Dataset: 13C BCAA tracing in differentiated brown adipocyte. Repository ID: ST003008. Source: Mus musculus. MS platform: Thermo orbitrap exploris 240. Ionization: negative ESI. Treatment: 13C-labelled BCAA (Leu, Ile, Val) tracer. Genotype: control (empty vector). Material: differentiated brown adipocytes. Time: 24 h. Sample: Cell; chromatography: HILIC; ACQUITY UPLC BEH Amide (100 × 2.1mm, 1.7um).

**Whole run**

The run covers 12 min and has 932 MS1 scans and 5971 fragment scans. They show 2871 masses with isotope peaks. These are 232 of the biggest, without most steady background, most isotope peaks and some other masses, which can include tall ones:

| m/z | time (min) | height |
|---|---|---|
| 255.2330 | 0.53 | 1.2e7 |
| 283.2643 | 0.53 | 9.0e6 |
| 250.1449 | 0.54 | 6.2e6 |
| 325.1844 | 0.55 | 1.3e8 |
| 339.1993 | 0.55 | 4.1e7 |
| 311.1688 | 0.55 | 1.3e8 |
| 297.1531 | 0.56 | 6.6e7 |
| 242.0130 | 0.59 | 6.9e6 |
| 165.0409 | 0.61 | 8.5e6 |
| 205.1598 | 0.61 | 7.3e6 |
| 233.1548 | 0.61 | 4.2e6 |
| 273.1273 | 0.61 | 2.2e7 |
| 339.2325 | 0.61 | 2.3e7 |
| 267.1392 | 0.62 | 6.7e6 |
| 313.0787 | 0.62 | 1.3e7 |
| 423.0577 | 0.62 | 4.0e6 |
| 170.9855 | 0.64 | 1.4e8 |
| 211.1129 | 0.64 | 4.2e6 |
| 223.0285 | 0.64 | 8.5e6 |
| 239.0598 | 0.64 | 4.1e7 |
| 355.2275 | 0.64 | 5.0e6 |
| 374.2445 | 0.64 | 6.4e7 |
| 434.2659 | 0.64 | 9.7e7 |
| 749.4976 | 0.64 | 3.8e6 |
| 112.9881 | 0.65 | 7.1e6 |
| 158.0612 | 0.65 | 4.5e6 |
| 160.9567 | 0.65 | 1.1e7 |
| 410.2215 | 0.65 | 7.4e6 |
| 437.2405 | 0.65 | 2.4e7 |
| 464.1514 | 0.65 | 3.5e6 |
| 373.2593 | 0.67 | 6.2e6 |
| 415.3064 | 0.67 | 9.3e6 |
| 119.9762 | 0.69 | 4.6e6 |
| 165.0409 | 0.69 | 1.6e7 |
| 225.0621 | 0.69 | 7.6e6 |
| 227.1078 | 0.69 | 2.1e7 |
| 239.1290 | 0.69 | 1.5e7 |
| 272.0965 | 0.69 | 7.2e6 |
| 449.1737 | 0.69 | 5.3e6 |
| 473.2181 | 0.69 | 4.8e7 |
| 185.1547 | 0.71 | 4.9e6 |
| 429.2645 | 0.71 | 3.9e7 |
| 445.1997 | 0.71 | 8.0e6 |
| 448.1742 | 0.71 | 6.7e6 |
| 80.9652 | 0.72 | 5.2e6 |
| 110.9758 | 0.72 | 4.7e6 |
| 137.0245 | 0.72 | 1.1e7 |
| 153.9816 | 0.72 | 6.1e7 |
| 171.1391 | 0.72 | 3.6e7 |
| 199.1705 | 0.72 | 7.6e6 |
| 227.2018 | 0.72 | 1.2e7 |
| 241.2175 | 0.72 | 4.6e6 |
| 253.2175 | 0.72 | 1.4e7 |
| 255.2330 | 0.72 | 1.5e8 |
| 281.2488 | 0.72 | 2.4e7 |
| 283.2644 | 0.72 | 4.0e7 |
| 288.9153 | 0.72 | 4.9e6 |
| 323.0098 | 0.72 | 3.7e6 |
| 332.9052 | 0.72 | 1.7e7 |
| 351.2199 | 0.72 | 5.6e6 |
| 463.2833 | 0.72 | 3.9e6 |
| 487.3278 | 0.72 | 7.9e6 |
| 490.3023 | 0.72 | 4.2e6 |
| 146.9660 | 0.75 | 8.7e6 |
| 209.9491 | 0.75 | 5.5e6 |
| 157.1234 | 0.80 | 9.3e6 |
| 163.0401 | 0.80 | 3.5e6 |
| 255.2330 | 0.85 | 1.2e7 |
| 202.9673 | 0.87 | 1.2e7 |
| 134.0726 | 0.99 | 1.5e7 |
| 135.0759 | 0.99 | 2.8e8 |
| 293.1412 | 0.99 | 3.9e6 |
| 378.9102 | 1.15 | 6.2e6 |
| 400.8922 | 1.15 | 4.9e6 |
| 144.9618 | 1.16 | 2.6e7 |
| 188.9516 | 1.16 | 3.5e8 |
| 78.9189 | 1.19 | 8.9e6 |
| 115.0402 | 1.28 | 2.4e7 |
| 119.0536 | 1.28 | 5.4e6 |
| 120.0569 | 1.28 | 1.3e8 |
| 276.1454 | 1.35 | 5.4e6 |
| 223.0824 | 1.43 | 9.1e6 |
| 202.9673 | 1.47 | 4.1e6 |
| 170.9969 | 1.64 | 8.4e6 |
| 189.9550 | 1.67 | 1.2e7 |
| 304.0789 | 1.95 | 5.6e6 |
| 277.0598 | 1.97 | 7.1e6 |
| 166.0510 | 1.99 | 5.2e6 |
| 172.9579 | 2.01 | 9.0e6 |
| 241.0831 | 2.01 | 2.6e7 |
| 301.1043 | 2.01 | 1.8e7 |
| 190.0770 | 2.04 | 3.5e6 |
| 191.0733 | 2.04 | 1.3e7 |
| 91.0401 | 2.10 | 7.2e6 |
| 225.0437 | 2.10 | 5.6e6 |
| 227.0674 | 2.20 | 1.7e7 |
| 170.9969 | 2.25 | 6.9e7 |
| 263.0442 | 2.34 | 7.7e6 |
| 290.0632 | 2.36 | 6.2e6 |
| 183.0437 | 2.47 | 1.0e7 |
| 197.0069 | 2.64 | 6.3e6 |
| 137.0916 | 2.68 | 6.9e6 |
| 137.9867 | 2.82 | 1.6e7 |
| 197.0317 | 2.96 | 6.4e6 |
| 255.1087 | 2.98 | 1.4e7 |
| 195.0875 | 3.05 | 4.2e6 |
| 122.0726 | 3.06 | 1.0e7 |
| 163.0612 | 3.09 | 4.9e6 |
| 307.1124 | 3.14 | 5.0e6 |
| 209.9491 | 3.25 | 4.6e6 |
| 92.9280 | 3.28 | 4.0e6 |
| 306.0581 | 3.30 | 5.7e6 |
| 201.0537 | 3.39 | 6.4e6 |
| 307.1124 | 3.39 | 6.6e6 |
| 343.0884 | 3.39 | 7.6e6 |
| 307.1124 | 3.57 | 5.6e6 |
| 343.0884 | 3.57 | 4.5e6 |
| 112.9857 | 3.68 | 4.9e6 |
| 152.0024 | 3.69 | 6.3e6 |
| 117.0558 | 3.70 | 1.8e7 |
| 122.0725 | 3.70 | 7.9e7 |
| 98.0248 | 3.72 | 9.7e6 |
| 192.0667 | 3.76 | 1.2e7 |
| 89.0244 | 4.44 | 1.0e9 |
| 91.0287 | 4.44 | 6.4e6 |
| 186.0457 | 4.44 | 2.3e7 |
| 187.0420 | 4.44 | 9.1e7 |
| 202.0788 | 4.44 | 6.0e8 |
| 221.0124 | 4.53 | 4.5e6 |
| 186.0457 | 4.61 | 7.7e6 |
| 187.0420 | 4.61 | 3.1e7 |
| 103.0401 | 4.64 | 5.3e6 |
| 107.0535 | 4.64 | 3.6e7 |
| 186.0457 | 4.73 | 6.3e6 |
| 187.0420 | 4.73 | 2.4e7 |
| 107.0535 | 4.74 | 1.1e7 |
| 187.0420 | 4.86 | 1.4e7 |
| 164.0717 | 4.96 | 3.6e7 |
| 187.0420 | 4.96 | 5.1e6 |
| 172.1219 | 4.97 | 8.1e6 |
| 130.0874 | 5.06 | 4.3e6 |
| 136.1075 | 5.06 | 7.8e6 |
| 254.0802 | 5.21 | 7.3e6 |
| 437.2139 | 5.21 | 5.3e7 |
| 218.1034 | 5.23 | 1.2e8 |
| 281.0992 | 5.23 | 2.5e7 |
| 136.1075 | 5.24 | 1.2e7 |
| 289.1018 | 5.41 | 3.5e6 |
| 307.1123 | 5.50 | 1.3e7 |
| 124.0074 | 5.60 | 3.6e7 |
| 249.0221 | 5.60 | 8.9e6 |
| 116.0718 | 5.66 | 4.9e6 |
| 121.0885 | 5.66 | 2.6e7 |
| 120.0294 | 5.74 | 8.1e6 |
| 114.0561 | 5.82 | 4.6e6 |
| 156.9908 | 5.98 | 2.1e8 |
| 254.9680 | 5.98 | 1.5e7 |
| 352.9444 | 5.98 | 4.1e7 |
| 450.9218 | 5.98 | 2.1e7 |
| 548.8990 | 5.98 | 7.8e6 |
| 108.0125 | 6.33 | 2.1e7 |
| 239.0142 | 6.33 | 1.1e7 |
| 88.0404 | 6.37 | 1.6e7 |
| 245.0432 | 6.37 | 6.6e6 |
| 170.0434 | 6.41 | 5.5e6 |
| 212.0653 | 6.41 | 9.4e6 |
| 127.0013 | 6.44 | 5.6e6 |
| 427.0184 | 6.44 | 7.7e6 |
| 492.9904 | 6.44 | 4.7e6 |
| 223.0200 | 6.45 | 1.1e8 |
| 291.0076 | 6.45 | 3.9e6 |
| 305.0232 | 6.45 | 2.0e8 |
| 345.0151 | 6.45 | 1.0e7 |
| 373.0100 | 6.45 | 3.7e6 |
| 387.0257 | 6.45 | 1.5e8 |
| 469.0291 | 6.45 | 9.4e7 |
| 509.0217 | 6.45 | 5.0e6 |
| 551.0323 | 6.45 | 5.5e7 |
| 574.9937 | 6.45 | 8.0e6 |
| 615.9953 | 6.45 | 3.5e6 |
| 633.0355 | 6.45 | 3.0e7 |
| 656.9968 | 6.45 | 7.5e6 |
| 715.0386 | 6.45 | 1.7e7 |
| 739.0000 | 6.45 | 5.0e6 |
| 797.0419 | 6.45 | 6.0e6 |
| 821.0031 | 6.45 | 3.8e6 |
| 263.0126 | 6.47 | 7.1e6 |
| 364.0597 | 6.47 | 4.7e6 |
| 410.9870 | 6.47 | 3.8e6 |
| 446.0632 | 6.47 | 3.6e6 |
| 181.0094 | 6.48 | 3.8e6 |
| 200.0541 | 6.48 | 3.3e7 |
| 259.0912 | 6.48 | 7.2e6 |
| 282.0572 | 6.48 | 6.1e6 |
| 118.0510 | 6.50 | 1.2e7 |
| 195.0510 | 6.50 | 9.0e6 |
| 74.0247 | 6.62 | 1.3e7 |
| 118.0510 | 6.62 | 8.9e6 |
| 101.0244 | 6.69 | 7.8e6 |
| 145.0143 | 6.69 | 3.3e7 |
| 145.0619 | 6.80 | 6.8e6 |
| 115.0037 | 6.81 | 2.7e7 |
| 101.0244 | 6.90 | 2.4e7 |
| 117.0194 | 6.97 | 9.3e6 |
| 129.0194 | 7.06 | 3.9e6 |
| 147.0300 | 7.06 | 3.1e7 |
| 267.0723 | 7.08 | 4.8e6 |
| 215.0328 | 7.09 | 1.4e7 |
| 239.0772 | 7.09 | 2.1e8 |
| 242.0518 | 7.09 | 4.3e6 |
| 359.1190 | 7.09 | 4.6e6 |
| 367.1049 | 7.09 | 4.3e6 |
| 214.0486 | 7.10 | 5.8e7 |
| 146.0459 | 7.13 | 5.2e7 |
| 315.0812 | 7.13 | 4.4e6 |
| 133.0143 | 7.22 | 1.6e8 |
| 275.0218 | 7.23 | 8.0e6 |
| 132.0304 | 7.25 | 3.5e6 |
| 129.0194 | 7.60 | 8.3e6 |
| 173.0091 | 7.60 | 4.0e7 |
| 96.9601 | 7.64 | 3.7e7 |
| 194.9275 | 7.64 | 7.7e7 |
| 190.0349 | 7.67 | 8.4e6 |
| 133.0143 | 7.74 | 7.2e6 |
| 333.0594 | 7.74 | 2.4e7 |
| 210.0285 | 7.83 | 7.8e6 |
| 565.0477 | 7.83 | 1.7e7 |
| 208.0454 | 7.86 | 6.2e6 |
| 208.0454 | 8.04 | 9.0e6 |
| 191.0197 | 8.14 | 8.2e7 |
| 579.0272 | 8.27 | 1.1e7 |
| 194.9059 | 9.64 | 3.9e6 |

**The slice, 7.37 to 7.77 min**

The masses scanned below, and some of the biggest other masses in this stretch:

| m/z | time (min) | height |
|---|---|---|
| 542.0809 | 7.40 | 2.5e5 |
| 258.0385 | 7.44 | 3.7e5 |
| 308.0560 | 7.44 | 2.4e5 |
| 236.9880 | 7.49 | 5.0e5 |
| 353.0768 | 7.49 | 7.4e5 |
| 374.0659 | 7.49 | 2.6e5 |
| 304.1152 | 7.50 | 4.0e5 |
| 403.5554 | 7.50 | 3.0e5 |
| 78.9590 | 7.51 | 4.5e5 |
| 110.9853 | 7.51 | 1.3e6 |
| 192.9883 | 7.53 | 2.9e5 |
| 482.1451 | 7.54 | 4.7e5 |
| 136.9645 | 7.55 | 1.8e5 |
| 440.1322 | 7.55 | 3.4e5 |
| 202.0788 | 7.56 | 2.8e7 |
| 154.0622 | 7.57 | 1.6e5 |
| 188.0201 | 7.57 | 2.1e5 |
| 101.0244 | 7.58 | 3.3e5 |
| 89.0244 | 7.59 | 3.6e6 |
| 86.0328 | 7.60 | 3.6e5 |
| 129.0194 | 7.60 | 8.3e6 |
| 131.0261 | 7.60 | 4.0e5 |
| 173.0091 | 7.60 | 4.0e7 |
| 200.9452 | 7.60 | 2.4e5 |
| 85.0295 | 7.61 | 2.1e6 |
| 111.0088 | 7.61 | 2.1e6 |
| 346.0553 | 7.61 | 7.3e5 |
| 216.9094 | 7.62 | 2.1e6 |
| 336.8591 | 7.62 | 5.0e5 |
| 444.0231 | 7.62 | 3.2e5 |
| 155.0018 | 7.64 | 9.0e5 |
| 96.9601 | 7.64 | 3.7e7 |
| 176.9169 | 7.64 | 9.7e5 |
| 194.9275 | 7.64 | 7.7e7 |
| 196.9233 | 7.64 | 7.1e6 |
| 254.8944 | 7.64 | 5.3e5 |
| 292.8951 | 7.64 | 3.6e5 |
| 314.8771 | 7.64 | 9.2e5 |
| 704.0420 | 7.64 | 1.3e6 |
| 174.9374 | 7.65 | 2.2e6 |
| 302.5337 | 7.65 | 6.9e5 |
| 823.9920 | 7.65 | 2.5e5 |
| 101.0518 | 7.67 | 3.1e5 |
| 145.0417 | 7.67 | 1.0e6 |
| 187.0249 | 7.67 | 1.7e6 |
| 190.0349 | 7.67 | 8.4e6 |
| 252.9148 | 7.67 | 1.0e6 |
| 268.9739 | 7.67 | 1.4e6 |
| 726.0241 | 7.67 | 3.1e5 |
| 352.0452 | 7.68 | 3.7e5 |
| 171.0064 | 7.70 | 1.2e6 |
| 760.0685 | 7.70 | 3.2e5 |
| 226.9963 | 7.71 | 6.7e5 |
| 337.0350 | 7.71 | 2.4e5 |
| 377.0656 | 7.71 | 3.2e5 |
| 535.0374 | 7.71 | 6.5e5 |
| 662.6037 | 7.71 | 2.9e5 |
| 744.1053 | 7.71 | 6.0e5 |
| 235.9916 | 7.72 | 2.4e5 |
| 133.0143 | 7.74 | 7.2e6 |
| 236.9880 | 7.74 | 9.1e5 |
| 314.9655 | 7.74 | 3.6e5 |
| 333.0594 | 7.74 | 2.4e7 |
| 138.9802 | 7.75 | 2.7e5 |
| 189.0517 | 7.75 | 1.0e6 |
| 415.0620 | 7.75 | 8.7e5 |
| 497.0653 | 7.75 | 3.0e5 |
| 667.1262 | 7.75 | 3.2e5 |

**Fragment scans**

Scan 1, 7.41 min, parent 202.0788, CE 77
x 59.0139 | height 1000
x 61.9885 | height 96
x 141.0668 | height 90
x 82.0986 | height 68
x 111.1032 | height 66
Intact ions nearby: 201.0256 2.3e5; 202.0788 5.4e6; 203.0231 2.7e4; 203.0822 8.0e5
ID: Small ions: 141.0668 C6H9N2O2-.

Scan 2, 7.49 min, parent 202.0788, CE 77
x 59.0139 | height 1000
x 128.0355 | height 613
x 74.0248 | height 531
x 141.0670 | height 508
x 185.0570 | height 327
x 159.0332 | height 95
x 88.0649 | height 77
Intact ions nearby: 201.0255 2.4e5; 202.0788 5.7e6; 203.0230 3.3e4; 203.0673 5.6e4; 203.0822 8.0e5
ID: Small ions: 141.0670 C6H9N2O2-.

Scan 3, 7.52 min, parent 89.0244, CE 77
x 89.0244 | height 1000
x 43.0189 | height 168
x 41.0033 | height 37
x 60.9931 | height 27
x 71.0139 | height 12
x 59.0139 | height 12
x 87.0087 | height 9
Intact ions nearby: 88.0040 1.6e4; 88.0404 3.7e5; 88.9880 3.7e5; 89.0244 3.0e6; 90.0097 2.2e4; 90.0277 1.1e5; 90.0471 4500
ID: The ion is C3H5O3-.
Peak assignments:
89.0244 precursor
71.0139 C3H3O2- (H2O lost)
60.9931 CHO3- (C2H4 lost)
59.0139 C2H3O2- (CH2O lost)
43.0189 C2H3O- (CH2O2 lost)
41.0033 C2HO- (CH4O2 lost)

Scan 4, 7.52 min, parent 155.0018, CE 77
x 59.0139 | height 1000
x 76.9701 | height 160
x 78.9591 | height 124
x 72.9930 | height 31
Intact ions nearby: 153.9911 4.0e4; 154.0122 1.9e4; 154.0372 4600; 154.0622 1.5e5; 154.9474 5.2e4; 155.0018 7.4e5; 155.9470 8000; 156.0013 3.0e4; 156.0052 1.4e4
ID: Reads as inorganic or metal-containing ion.

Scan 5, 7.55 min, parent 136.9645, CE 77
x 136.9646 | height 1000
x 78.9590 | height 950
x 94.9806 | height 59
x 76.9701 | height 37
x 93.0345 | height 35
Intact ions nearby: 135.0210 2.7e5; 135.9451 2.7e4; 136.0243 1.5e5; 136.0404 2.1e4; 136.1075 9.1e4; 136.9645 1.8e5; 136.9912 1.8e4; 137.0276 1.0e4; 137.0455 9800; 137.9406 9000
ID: Best ion formula, uncertain: C2H2O5P-.
Peak assignments:
136.9646 precursor
78.9590 O3P- (C2H2O2 lost)
Structure candidates for C2H3O5P [M-H]-, most likely first:
O=C1COP(=O)(O)O1 (in silico), p=0.11
not listed, p=0.89

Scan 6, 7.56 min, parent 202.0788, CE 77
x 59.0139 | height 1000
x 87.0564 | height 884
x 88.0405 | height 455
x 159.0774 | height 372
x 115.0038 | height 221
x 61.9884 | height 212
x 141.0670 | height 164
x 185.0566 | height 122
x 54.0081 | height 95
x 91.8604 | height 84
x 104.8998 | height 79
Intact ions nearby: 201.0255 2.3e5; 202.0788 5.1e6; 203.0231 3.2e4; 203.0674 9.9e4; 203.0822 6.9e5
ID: Small ions: 141.0670 C6H9N2O2-.

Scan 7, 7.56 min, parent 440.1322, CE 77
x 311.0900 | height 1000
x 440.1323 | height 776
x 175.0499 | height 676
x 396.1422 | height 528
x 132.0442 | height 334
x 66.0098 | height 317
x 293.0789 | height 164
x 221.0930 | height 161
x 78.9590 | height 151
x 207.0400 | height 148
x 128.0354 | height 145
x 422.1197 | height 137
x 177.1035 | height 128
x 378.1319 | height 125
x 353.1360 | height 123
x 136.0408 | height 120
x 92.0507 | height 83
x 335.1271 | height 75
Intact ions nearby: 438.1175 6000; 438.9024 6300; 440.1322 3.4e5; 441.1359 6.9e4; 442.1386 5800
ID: Tentative: folic acid (C19H19N7O6, [M-H]-), Nc1nc(=O)c2nc(CNc3ccc(C(=O)NC(CCC(=O)O)C(=O)O)cc3)cnc2[nH]1, or a close isomer. (Organic acids and derivatives > Carboxylic acids and derivatives).
Peak assignments:
440.1323 precursor
396.1422 C18H18N7O4- (CO2 lost)
378.1319 C18H16N7O3- (CH2O3 lost)
353.1360 C17H17N6O3- (C2HNO3 lost)
335.1271 C17H15N6O2-
311.0900 C14H11N6O3-
221.0930 C11H13N2O3-
177.1035 C10H13N2O-
175.0499 C7H5N5O-•
136.0408 C7H6NO2-
132.0442 C6H4N4-•
128.0354 C5H6NO3-
92.0507 C6H6N-

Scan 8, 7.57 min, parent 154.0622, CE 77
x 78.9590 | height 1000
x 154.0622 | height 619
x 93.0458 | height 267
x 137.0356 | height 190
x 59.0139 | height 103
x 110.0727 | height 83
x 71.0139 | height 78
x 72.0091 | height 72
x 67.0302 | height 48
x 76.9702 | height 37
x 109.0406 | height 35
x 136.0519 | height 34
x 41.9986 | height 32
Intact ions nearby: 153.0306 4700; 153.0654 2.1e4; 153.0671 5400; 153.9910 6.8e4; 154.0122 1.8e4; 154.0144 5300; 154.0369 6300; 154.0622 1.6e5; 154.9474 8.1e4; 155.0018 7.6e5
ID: The ion is C6H8N3O2-.

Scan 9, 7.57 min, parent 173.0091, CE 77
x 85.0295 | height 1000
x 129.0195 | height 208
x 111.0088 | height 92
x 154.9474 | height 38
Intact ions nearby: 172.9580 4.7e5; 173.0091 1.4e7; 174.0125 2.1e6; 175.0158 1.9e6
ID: Likely Aconitic acid, O=C(O)C=C(CC(=O)O)C(=O)O (C6H6O6, [M-H]-).
Peak assignments:
129.0195 C5H5O4- (CO2 lost)
111.0088 C5H3O3- (CH2O3 lost)
85.0295 C4H5O2- (C2O4 lost)
Structure candidates for C6H6O6 [M-H]-, most likely first:
Aconitic acid, O=C(O)C=C(CC(=O)O)C(=O)O, p=0.88
not listed, p=0.12

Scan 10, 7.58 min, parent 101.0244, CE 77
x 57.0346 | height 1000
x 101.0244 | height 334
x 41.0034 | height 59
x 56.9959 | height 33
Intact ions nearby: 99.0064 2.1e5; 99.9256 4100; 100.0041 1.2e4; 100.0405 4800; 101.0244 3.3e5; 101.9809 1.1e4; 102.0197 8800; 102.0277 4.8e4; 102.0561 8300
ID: The ion is C4H5O3-.
Peak assignments:
101.0244 precursor
57.0346 C3H5O- (CO2 lost)
41.0034 C2HO- (C2H4O2 lost)

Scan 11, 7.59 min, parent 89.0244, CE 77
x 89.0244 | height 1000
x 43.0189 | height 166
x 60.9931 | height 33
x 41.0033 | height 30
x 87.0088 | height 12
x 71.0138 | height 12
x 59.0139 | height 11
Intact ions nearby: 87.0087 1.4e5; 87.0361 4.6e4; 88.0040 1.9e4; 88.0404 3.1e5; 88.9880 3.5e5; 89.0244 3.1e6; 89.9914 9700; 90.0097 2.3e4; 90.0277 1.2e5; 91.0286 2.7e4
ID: The ion is C3H5O3-.
Peak assignments:
89.0244 precursor
71.0138 C3H3O2- (H2O lost)
60.9931 CHO3- (C2H4 lost)
59.0139 C2H3O2- (CH2O lost)
43.0189 C2H3O- (CH2O2 lost)
41.0033 C2HO- (CH4O2 lost)

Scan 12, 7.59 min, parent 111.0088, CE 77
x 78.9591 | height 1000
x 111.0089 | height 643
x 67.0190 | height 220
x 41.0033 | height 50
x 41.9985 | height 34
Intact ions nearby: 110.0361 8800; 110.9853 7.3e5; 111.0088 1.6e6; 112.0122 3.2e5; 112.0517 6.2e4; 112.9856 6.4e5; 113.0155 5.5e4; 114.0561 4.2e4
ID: Mass differences fit CO2 to 67.0190. Small ions: 67.0190 C4H3O-.

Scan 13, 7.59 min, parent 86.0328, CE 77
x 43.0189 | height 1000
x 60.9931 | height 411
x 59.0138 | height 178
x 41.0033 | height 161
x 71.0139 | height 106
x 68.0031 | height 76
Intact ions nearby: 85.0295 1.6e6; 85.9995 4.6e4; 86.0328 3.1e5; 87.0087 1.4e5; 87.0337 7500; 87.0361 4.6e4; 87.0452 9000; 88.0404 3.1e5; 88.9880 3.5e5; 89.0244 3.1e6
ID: Ion C4H5O2-, likely [M-H]- of C4H6O2; structure open. What was isolated is the M+1 isotope of that ion.

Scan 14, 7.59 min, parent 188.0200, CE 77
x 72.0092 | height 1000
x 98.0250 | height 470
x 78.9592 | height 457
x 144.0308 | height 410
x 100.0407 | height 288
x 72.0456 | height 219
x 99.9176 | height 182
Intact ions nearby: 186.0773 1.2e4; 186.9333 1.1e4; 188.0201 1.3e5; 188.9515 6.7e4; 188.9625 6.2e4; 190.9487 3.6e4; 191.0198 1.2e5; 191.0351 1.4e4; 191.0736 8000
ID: Ion C6H6NO6-, likely [M-H]- of C6H7NO6; structure open.
Peak assignments:
144.0308 C5H6NO4- (CO2 lost)
100.0407 C4H6NO2- (C2O4 lost)
98.0250 C4H4NO2- (C2H2O4 lost)
72.0456 C3H6NO-
72.0092 C2H2NO2-

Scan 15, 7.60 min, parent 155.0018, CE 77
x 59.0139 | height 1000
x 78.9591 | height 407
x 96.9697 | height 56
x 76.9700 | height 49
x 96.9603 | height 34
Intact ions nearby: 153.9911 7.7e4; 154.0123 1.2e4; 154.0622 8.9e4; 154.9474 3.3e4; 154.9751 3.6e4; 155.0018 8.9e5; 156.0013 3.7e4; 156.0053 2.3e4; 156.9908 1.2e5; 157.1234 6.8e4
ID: Reads as inorganic or metal-containing ion.

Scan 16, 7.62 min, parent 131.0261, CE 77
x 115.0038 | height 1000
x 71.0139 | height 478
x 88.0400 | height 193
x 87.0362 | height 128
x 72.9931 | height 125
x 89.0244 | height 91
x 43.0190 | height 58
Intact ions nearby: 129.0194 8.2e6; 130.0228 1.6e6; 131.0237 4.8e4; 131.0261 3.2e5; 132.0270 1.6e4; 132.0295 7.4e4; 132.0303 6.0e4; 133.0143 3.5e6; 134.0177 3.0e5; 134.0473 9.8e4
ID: Ion C5H5O4-, likely [M-H]- of C5H6O4; structure open. What was isolated is the M+2 isotope of that ion.

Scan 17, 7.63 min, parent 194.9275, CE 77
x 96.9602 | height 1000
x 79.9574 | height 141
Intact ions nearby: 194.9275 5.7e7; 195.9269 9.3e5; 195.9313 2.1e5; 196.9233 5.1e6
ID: Reads as inorganic or metal-containing ion. This scan alone may not settle the call.

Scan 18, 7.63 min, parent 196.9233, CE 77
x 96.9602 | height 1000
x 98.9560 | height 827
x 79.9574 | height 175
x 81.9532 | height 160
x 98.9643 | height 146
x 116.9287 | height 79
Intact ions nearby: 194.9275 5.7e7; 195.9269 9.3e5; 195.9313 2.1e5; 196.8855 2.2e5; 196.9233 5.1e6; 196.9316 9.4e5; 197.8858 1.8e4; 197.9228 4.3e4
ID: Reads as inorganic or metal-containing ion.

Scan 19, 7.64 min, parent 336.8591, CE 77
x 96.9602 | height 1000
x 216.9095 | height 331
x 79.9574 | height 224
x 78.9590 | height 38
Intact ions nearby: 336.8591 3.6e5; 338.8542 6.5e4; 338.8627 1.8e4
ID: Reads as inorganic or metal-containing ion.

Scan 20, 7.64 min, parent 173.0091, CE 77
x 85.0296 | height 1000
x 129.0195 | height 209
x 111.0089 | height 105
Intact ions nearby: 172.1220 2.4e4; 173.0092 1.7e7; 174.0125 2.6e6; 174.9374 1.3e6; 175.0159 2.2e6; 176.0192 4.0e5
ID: Likely Aconitic acid, O=C(O)C=C(CC(=O)O)C(=O)O (C6H6O6, [M-H]-). Likely class: Carboxylic acids and derivatives.
Peak assignments:
129.0195 C5H5O4- (CO2 lost)
111.0089 C5H3O3- (CH2O3 lost)
85.0296 C4H5O2- (C2O4 lost)
Structure candidates for C6H6O6 [M-H]-, most likely first:
Aconitic acid, O=C(O)C=C(CC(=O)O)C(=O)O, p=0.88
not listed, p=0.12

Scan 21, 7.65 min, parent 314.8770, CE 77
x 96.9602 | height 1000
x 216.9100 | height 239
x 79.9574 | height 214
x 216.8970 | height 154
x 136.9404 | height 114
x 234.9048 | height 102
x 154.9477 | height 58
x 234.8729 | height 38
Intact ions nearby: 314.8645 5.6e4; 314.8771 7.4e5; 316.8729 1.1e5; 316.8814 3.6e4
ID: Reads as inorganic or metal-containing ion.

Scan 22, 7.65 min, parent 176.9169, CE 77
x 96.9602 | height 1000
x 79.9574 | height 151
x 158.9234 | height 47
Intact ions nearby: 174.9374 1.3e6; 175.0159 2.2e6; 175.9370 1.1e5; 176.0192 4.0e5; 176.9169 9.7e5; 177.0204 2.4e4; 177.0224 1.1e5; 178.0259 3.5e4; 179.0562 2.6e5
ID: Reads as inorganic or metal-containing ion.

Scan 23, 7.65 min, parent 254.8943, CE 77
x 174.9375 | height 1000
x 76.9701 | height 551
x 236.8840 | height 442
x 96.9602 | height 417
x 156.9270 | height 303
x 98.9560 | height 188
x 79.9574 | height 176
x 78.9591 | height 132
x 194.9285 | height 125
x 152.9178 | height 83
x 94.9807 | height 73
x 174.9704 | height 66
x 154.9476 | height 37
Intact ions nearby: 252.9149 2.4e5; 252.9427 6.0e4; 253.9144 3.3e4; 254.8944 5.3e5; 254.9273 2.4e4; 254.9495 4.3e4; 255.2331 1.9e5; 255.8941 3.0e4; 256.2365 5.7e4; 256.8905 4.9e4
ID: Reads as inorganic or metal-containing ion.

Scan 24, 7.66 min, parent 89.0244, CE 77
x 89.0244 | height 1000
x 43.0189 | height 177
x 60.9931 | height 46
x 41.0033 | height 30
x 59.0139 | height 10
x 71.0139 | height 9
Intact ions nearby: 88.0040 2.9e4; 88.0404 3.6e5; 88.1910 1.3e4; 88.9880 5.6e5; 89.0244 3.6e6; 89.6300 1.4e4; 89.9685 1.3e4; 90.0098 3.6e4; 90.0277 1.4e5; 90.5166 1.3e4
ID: The ion is C3H5O3-.
Peak assignments:
89.0244 precursor
71.0139 C3H3O2- (H2O lost)
60.9931 CHO3- (C2H4 lost)
59.0139 C2H3O2- (CH2O lost)
43.0189 C2H3O- (CH2O2 lost)
41.0033 C2HO- (CH4O2 lost)

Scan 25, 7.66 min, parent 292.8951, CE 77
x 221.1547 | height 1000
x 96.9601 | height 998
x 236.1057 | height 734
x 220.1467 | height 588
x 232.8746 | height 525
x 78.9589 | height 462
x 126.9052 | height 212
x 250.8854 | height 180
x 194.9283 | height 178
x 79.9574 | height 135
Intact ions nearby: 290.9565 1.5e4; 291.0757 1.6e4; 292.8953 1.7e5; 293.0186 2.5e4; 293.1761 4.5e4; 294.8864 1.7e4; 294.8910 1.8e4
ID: Reads as inorganic or metal-containing ion.

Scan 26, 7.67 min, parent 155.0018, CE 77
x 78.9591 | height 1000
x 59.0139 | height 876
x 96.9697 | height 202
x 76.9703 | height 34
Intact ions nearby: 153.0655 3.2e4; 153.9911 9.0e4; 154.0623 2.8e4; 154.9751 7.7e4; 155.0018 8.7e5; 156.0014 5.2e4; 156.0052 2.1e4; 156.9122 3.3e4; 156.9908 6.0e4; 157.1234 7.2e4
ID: Reads as inorganic or metal-containing ion.

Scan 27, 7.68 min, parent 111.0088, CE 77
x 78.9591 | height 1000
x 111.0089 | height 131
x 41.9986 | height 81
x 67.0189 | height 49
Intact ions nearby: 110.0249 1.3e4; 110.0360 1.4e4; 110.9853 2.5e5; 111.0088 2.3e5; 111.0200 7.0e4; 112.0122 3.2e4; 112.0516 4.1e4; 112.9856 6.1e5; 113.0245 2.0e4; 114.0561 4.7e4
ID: Elutes with scan 20, whose fragments include this mass, so it may be a piece broken off in the ion source. From this scan alone: Ion C5H3O3-, likely [M-H]- of C5H4O3; structure open. Much of the strong signal is not assigned to this ion. The spectrum may be mixed.

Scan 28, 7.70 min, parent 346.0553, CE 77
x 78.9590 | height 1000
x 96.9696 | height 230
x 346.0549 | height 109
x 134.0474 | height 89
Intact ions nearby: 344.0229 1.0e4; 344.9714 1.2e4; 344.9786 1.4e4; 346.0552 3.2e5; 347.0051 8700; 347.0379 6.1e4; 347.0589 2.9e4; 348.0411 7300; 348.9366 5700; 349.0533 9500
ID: C10H14N5O7P, seen as [M-H]-. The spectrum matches adenosine 5'-monophosphate, Nc1ncnc2c1ncn2C1OC(COP(=O)(O)O)C(O)C1O (MSI level 2). Alternative with the same formula: 3'-AMP (Nc1ncnc2c1ncn2C1OC(CO)C(OP(=O)(O)O)C1O). Compound class: Nucleosides, nucleotides, and analogues > Purine nucleotides.
Peak assignments:
346.0549 precursor
134.0474 C5H4N5-
96.9696 H2O4P-
78.9590 O3P-

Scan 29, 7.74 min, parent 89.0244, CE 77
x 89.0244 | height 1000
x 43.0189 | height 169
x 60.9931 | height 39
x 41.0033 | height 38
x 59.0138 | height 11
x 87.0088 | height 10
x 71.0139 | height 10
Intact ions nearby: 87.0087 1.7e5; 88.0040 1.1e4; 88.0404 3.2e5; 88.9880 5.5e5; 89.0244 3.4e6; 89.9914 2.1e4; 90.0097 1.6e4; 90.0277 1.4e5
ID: The ion is C3H5O3-.
Peak assignments:
89.0244 precursor
71.0139 C3H3O2- (H2O lost)
60.9931 CHO3- (C2H4 lost)
59.0138 C2H3O2- (CH2O lost)
43.0189 C2H3O- (CH2O2 lost)
41.0033 C2HO- (CH4O2 lost)

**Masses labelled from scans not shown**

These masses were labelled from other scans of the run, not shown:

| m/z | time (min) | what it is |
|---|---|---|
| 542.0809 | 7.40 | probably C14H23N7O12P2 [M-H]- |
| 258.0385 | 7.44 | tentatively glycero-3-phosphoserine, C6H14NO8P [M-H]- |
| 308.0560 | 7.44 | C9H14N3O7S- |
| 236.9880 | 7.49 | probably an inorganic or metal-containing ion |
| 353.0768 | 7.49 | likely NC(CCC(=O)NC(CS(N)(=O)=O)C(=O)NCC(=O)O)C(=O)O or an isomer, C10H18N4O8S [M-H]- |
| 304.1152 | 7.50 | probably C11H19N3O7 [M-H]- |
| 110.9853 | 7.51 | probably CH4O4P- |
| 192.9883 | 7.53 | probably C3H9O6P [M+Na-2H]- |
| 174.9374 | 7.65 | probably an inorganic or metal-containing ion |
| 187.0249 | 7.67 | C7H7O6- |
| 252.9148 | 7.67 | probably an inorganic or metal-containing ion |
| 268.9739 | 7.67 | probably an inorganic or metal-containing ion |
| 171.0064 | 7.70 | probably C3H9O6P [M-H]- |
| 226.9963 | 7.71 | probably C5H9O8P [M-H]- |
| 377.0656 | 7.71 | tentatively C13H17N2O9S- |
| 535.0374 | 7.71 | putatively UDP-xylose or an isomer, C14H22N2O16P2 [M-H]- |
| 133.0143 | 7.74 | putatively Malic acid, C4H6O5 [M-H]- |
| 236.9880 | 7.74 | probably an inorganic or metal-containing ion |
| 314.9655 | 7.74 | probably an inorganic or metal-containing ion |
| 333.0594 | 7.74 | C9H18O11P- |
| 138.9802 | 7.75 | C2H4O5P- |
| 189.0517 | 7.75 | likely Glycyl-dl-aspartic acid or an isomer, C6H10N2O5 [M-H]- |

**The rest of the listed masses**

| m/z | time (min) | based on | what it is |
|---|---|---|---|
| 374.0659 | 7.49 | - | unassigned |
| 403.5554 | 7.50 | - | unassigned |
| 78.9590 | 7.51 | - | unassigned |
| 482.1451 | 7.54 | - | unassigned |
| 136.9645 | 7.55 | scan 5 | tentatively C2H2O5P- |
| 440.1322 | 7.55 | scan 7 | tentatively folic acid or an isomer, C19H19N7O6 [M-H]- |
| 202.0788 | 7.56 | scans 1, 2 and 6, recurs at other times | unassigned (perhaps background, or a peak's tail) |
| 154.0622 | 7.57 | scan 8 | probably C6H8N3O2- |
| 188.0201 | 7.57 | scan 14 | probably C6H7NO6 [M-H]- |
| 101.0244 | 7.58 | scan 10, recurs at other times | C4H5O3- (perhaps background, or a peak's tail) |
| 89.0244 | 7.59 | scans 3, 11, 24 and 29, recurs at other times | C3H5O3- (perhaps background, or a peak's tail) |
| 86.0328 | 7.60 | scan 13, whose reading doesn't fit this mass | unassigned |
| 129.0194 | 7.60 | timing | probably an in-source fragment of the molecule that gives 173.0091 (likely Aconitic acid) |
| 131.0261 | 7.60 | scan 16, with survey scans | probably an isotope peak of 129.0194 |
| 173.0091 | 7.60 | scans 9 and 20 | likely Aconitic acid, C6H6O6 [M-H]- |
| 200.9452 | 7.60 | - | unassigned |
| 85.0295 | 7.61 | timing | probably an in-source fragment of the molecule that gives 173.0091 (likely Aconitic acid) |
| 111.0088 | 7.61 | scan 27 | probably C5H4O3 [M-H]- (the spectrum may be mixed) |
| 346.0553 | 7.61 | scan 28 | putatively adenosine 5'-monophosphate or an isomer, C10H14N5O7P [M-H]- |
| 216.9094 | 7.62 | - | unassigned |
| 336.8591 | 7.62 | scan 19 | probably an inorganic or metal-containing ion |
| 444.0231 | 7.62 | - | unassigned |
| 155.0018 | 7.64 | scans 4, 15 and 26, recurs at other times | probably an inorganic or metal-containing ion (perhaps background, or a peak's tail) |
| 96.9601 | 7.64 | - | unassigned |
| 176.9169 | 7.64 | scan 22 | probably an inorganic or metal-containing ion |
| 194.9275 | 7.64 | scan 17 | probably an inorganic or metal-containing ion |
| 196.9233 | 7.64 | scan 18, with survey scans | probably an isotope peak of 194.9275 |
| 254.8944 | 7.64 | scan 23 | probably an inorganic or metal-containing ion |
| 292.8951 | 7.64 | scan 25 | probably an inorganic or metal-containing ion |
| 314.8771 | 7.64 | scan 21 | probably an inorganic or metal-containing ion |
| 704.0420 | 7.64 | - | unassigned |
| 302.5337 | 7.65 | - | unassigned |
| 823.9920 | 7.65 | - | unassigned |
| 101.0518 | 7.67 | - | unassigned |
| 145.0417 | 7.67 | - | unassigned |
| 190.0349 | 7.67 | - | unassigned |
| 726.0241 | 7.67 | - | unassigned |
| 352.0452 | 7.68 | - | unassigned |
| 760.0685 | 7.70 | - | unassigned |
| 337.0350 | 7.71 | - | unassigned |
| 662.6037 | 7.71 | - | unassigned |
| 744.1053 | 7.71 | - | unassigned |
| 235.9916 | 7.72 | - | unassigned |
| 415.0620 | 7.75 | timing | probably [M-H+CH3COONa]- of the molecule that gives 333.0594 (C9H19O11P) |
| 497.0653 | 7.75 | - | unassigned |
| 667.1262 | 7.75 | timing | probably [2M-H]- of the molecule that gives 333.0594 (C9H19O11P) |

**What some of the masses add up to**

- At 7.60 min, 3 masses probably come from one molecule, likely Aconitic acid (C6H6O6): 173.0091 [M-H]-, 85.0295 fragment and 129.0194 fragment.
- At 7.74 min, 3 masses probably come from one molecule, C9H19O11P: 333.0594 [M-H]-, 415.0620 [M-H+CH3COONa]- and 667.1262 [2M-H]-.